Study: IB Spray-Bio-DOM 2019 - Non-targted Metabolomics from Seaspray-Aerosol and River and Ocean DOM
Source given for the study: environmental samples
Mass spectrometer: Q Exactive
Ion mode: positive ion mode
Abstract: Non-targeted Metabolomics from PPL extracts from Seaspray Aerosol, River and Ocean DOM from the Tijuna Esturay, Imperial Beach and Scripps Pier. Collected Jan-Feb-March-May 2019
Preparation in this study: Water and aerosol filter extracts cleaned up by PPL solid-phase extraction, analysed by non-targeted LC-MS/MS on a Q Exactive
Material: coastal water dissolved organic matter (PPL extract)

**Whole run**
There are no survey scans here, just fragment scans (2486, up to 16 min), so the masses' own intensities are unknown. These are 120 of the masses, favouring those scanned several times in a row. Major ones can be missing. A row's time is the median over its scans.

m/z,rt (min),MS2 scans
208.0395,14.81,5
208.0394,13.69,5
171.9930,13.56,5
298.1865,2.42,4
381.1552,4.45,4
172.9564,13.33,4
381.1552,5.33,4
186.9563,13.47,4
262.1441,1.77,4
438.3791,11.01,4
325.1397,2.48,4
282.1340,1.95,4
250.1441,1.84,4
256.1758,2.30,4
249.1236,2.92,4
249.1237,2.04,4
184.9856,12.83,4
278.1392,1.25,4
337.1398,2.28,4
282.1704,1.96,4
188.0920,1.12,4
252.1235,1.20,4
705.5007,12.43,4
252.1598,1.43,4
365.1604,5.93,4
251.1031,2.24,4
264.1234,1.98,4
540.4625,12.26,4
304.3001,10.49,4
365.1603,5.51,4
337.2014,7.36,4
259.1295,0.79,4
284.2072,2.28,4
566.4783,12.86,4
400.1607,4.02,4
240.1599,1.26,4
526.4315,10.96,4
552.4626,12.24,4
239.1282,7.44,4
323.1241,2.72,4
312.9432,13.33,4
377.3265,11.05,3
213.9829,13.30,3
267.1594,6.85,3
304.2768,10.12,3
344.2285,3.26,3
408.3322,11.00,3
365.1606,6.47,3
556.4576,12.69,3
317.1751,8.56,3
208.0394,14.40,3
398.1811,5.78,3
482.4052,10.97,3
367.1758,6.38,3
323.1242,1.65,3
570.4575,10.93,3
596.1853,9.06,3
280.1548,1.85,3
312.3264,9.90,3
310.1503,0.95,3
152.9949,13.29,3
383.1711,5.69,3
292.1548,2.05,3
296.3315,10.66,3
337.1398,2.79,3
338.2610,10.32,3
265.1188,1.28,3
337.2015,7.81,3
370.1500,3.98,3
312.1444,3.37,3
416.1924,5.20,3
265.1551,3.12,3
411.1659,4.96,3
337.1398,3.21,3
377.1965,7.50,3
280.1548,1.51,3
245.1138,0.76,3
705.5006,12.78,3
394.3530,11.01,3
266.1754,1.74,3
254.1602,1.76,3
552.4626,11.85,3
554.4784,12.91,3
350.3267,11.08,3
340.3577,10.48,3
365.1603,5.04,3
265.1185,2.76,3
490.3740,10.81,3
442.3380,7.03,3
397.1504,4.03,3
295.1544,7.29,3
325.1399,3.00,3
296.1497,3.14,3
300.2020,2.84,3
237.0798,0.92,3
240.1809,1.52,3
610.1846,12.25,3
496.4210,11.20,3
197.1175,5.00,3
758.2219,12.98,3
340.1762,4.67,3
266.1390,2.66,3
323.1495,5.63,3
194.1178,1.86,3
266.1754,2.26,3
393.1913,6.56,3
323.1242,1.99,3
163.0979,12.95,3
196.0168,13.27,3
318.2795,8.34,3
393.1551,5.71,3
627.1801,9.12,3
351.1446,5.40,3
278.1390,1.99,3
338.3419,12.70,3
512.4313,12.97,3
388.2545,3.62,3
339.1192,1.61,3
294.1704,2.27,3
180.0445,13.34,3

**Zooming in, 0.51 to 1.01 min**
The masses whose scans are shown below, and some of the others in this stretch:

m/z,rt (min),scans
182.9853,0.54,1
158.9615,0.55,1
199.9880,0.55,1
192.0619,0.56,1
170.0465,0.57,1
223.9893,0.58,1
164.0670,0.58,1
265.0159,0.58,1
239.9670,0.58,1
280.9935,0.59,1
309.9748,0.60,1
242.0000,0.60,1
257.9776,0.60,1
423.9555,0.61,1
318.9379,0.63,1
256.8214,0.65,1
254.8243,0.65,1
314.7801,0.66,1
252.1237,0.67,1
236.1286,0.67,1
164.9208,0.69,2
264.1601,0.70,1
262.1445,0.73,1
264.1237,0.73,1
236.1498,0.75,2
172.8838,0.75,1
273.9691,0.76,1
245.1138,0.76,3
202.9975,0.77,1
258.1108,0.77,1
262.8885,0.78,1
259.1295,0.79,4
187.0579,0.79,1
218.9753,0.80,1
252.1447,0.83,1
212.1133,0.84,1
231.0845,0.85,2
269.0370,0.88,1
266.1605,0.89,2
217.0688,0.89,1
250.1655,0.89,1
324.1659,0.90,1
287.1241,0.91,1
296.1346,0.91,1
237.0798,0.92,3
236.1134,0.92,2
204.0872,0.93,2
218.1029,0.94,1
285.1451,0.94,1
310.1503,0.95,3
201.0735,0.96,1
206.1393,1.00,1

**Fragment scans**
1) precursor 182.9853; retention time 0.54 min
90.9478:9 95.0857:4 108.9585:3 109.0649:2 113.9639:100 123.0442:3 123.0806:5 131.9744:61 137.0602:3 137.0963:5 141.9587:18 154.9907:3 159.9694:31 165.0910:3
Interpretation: Reads as iron adduct ion (FeC5H7N2O2+). This scan alone may not settle the call.

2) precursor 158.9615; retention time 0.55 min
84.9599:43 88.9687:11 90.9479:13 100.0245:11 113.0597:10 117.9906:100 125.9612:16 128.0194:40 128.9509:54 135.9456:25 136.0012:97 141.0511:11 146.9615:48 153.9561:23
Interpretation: Likely salt cluster ion.

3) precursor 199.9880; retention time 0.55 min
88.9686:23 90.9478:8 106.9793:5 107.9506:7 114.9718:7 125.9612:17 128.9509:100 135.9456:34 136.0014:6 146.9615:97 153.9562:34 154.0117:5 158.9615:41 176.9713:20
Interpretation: Likely inorganic or metal-containing ion.

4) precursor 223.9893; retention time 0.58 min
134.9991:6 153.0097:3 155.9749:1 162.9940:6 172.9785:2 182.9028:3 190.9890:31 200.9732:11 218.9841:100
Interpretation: Likely metal adduct ion.

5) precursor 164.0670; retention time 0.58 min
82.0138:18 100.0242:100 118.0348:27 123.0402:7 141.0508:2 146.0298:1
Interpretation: Reads as magnesium adduct ion (MgC6H10N3O+).

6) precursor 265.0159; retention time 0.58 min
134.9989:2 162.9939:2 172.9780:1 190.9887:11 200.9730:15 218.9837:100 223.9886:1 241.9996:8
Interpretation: Likely metal adduct ion.

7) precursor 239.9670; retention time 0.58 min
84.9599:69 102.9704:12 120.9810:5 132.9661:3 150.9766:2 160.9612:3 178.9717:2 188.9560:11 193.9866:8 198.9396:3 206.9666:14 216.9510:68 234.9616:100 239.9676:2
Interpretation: Likely inorganic or metal-containing ion.

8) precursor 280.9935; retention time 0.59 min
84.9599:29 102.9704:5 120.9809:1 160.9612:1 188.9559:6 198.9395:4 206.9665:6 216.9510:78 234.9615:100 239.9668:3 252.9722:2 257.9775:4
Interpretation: Likely inorganic or metal-containing ion.

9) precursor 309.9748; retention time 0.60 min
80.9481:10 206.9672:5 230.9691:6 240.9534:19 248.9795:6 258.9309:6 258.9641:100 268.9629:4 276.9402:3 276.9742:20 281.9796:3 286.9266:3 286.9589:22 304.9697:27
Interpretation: Likely inorganic or metal-containing ion.

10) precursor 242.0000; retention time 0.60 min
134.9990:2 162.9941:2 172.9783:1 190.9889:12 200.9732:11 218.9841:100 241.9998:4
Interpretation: Likely inorganic or metal-containing ion.

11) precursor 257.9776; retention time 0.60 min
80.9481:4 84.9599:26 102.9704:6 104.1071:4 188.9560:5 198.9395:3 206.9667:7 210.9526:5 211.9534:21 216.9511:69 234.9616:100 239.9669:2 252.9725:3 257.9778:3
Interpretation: Likely inorganic or metal-containing ion.

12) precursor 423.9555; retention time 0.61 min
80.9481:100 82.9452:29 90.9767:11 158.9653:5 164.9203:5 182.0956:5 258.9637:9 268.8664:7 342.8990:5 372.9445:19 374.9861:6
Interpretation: Likely inorganic or metal-containing ion.

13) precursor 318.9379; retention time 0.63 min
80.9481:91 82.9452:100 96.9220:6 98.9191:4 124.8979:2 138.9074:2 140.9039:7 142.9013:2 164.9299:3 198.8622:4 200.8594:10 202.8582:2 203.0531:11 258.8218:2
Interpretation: Likely inorganic or metal-containing ion.

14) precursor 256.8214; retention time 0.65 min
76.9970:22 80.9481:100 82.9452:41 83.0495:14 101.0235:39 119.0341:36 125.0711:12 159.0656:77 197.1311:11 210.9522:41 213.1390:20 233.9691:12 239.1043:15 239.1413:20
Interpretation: Likely inorganic or metal-containing ion. This scan alone may not settle the call.

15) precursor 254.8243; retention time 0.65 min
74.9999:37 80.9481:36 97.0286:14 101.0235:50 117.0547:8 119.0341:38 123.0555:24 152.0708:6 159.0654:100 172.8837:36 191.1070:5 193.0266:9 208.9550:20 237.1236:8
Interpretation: Likely inorganic or metal-containing ion. This scan alone may not settle the call.

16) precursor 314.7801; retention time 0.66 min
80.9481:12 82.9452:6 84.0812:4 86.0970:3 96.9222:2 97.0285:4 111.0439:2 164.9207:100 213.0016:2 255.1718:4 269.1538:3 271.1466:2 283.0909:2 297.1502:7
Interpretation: Likely inorganic or metal-containing ion.

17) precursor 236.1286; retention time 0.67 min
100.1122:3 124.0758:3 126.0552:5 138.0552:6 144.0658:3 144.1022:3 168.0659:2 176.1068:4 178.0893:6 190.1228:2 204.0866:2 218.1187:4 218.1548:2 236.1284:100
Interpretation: Composition C13H18NO3+; not identified further.
Peak assignments: 100.1122: C6H14N+ | 124.0758: C7H10NO+ | 126.0552: C6H8NO2+ | 138.0552: C7H8NO2+ loss of C6H10O | 144.0658: C6H10NO3+ loss of C7H8 | 144.1022: C7H14NO2+ loss of C6H4O | 168.0659: C8H10NO3+ loss of C5H8 | 176.1068: C11H14NO+ loss of C2H4O2 | 190.1228: C12H16NO+ loss of CH2O2 | 218.1187: C13H16NO2+ loss of H2O | 236.1284: precursor

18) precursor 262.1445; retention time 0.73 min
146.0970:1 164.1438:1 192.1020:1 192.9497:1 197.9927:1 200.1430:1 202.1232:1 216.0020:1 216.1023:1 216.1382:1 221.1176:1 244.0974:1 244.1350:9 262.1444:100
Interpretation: Ion formula probably C15H20NO3+.

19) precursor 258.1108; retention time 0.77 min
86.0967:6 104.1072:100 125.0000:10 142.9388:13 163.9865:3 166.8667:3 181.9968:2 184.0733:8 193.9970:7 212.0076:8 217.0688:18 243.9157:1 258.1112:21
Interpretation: Composition C8H21NO6P+; not identified further. Likely class: Glycerophospholipids. This scan alone may not settle the call.
Peak assignments: 86.0967: C5H12N+ | 104.1072: C5H14NO+ | 125.0000: C2H6O4P+ | 184.0733: C5H15NO4P+ loss of C3H6O2 | 258.1112: precursor

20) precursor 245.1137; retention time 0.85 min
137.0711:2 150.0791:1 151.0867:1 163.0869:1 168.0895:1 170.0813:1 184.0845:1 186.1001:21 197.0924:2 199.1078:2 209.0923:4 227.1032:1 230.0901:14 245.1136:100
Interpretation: Composition C10H17N2O5+; not identified further. Likely class: Carboxylic acids and derivatives.
Peak assignments: 137.0711: C7H9N2O+ | 151.0867: C8H11N2O+ loss of C2H6O4 | 197.0924: C9H13N2O3+ loss of CH4O2 | 199.1078: C9H15N2O3+ loss of CH2O2 | 209.0923: C10H13N2O3+ loss of 2 H2O | 227.1032: C10H15N2O4+ loss of H2O | 230.0901: C9H14N2O5+• | 245.1136: precursor

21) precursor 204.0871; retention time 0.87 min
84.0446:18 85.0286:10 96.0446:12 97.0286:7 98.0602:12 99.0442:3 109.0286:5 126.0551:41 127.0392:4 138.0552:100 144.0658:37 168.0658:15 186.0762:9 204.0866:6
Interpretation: Composition C8H14NO5+; not identified further. Likely class: Organooxygen compounds. May be an in-source fragment.
Peak assignments: 84.0446: C4H6NO+ | 85.0286: C4H5O2+ | 96.0446: C5H6NO+ | 97.0286: C5H5O2+ | 98.0602: C5H8NO+ | 109.0286: C6H5O2+ | 126.0551: C6H8NO2+ loss of C2H6O3 | 127.0392: C6H7O3+ loss of C2H7NO2 | 138.0552: C7H8NO2+ | 144.0658: C6H10NO3+ loss of C2H4O2 | 168.0658: C8H10NO3+ loss of 2 H2O | 186.0762: C8H12NO4+ loss of H2O | 204.0866: precursor

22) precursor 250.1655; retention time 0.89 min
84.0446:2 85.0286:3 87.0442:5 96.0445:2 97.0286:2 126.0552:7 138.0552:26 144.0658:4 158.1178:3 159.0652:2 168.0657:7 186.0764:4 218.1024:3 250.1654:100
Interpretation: Ion formula probably C11H24NO5+. Another ion of the same compound would help confirm this.

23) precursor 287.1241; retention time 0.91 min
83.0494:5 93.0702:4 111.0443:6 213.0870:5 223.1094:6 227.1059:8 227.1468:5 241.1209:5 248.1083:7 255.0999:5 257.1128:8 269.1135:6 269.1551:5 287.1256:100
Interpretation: Ion formula probably C12H19N2O6+. Another ion of the same compound would help confirm this.
Peak assignments: 83.0494: C5H7O+ | 93.0702: C7H9+ | 111.0443: C6H7O2+ | 213.0870: C9H13N2O4+ loss of C3H6O2 | 257.1128: C11H17N2O5+ loss of CH2O | 269.1135: C12H17N2O5+ loss of H2O | 287.1256: precursor

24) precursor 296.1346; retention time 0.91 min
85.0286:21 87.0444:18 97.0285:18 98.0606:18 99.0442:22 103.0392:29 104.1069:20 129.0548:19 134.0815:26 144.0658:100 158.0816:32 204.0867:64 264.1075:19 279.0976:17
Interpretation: Ion formula probably C11H22NO8+.
Peak assignments: 85.0286: C4H5O2+ | 87.0444: C4H7O2+ | 97.0285: C5H5O2+ | 98.0606: C5H8NO+ | 99.0442: C5H7O2+ | 103.0392: C4H7O3+ | 104.1069: C5H14NO+ | 129.0548: C6H9O3+ | 134.0815: C5H12NO3+ | 144.0658: C6H10NO3+ | 158.0816: C7H12NO3+ | 204.0867: C8H14NO5+ loss of C3H8O3 | 264.1075: C10H18NO7+ loss of CH4O

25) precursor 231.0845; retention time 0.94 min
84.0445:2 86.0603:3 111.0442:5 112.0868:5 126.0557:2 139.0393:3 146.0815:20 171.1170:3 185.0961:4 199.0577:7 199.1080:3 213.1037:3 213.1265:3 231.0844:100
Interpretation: Ion formula probably C8H16NaO6+. This scan alone may not settle the call.

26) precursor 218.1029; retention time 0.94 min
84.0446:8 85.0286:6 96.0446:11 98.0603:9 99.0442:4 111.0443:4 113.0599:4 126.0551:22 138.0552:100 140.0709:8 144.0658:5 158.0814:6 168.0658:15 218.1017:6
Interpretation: Composition C9H16NO5+; not identified further. Likely class: Organooxygen compounds.
Peak assignments: 84.0446: C4H6NO+ | 85.0286: C4H5O2+ | 96.0446: C5H6NO+ | 98.0603: C5H8NO+ | 126.0551: C6H8NO2+ loss of C3H8O3 | 138.0552: C7H8NO2+ | 140.0709: C7H10NO2+ loss of C2H6O3 | 144.0658: C6H10NO3+ loss of C3H6O2 | 158.0814: C7H12NO3+ loss of C2H4O2 | 168.0658: C8H10NO3+ | 218.1017: precursor

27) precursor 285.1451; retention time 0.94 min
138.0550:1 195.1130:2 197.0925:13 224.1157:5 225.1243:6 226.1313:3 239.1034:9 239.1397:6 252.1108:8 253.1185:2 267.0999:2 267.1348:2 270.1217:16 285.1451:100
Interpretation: Likely Palythene, CC=CNC1=C(OC)C(=NCC(=O)O)CC(O)(CO)C1 (C13H20N2O5, [M+H]+). Likely class: Carboxylic acids and derivatives.
Candidates for C13H20N2O5 [M+H]+, with the chance of each: Palythene, CC=CNC1=C(OC)C(=NCC(=O)O)CC(O)(CO)C1 75% | none of these 25%
Peak assignments: 138.0550: C7H8NO2+ | 195.1130: C10H15N2O2+ loss of C3H6O3 | 197.0925: C9H13N2O3+ loss of C4H8O2 | 224.1157: C11H16N2O3+• | 225.1243: C11H17N2O3+ loss of C2H4O2 | 226.1313: C11H18N2O3+• | 239.1034: C11H15N2O4+ loss of C2H6O | 239.1397: C12H19N2O3+ loss of CH2O2 | 252.1108: C12H16N2O4+• | 253.1185: C12H17N2O4+ loss of CH4O | 267.1348: C13H19N2O4+ loss of H2O | 270.1217: C12H18N2O5+• | 285.1451: precursor

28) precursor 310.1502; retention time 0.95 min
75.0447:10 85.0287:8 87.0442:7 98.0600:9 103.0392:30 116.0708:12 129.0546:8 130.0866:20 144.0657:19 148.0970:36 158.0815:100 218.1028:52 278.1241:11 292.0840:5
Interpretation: C12H24NO8+; most likely C12H23NO8 as [M+H]+. No structure assigned.
Candidates for C12H23NO8 [M+H]+, with the chance of each: COC1OC(CC2(CO)NCC(O)C2O)C(O)C(O)C1O 7% | COC1OC(CN2CC(O)C(O)C2CO)C(O)C(O)C1O 5% | none of these 88%
Peak assignments: 75.0447: C3H7O2+ | 85.0287: C4H5O2+ | 87.0442: C4H7O2+ | 98.0600: C5H8NO+ | 103.0392: C4H7O3+ | 116.0708: C5H10NO2+ | 129.0546: C6H9O3+ | 130.0866: C6H12NO2+ | 144.0657: C6H10NO3+ | 148.0970: C6H14NO3+ | 158.0815: C7H12NO3+ | 218.1028: C9H16NO5+ loss of C3H8O3 | 278.1241: C11H20NO7+ loss of CH4O

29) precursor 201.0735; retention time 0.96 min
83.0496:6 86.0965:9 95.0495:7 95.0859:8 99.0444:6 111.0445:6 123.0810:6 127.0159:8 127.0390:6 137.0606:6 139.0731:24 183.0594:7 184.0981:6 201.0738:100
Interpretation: Fragments with one fitting formula: 127.0390 C6H7O3+.

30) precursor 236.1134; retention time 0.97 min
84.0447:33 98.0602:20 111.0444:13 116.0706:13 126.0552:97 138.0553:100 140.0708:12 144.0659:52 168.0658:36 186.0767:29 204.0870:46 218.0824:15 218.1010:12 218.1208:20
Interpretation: Likely Methyl 2-acetamido-2-deoxy-glucopyranoside, COC1OC(CO)C(O)C(O)C1NC(C)=O or a close isomer (C9H17NO6, [M+H]+). Likely class: Organooxygen compounds.
Peak assignments: 84.0447: C4H6NO+ | 98.0602: C5H8NO+ | 111.0444: C6H7O2+ | 116.0706: C5H10NO2+ | 126.0552: C6H8NO2+ | 138.0553: C7H8NO2+ | 140.0708: C7H10NO2+ | 144.0659: C6H10NO3+ loss of C3H8O3 | 168.0658: C8H10NO3+ | 186.0767: C8H12NO4+ | 204.0870: C8H14NO5+ loss of CH4O

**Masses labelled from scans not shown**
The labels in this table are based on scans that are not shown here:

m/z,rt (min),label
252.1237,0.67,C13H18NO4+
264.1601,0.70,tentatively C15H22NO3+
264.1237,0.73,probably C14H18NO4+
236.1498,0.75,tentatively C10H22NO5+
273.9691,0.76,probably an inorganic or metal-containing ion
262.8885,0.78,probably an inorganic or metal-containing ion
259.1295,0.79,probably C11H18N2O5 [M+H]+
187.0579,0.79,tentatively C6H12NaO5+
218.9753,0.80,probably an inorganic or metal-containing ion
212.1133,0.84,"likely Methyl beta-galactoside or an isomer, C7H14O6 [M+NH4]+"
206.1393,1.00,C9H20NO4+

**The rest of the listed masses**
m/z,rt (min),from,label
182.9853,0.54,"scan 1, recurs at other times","probably an iron adduct ion (perhaps background, or a peak's tail)"
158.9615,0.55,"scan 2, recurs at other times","probably a salt cluster ion (perhaps background, or a peak's tail)"
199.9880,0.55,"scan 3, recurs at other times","probably an inorganic or metal-containing ion (perhaps background, or a peak's tail)"
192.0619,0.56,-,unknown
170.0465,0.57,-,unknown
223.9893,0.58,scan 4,probably a metal adduct ion
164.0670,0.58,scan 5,probably a magnesium adduct ion
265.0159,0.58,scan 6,probably a metal adduct ion
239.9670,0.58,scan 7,probably an inorganic or metal-containing ion
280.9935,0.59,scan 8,probably an inorganic or metal-containing ion
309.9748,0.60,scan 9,probably an inorganic or metal-containing ion
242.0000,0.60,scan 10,probably an inorganic or metal-containing ion
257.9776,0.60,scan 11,probably an inorganic or metal-containing ion
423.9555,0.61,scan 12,probably an inorganic or metal-containing ion
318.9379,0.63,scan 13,probably an inorganic or metal-containing ion
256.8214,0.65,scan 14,probably an inorganic or metal-containing ion
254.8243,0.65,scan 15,probably an inorganic or metal-containing ion
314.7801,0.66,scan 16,probably an inorganic or metal-containing ion
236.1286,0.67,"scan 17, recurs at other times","C13H18NO3+ (perhaps background, or a peak's tail)"
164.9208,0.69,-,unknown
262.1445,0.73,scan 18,tentatively C15H20NO3+
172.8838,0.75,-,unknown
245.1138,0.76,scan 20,C10H17N2O5+
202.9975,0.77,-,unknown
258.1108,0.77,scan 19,probably C8H21NO6P+
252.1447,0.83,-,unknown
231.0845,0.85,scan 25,tentatively C8H16NaO6+
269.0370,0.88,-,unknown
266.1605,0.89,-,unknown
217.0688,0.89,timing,probably [M+Na]+ of the molecule that gives 212.1133 (likely Methyl beta-galactoside or an isomer)
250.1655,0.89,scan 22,tentatively C11H24NO5+
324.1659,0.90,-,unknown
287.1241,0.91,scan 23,tentatively C12H19N2O6+
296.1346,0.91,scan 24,tentatively C11H22NO8+
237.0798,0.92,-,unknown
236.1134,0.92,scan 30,"likely Methyl 2-acetamido-2-deoxy-glucopyranoside or an isomer, C9H17NO6 [M+H]+"
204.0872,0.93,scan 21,C8H14NO5+
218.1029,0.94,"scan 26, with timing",probably [M+H-H2O]+ of the molecule that gives 236.1134 (likely Methyl 2-acetamido-2-deoxy-glucopyranoside or an isomer)
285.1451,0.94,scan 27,"likely Palythene, C13H20N2O5 [M+H]+"
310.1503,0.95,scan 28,probably C12H23NO8 [M+H]+
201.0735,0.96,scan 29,unknown

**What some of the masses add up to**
- At 0.84 min, 2 masses probably come from one molecule, likely Methyl beta-galactoside or an isomer (C7H14O6): 212.1133 [M+NH4]+ and 217.0688 [M+Na]+.
- At 0.92 min, 2 masses probably come from one molecule, likely Methyl 2-acetamido-2-deoxy-glucopyranoside or an isomer (C9H17NO6): 236.1134 [M+H]+ and 218.1029 [M+H-H2O]+.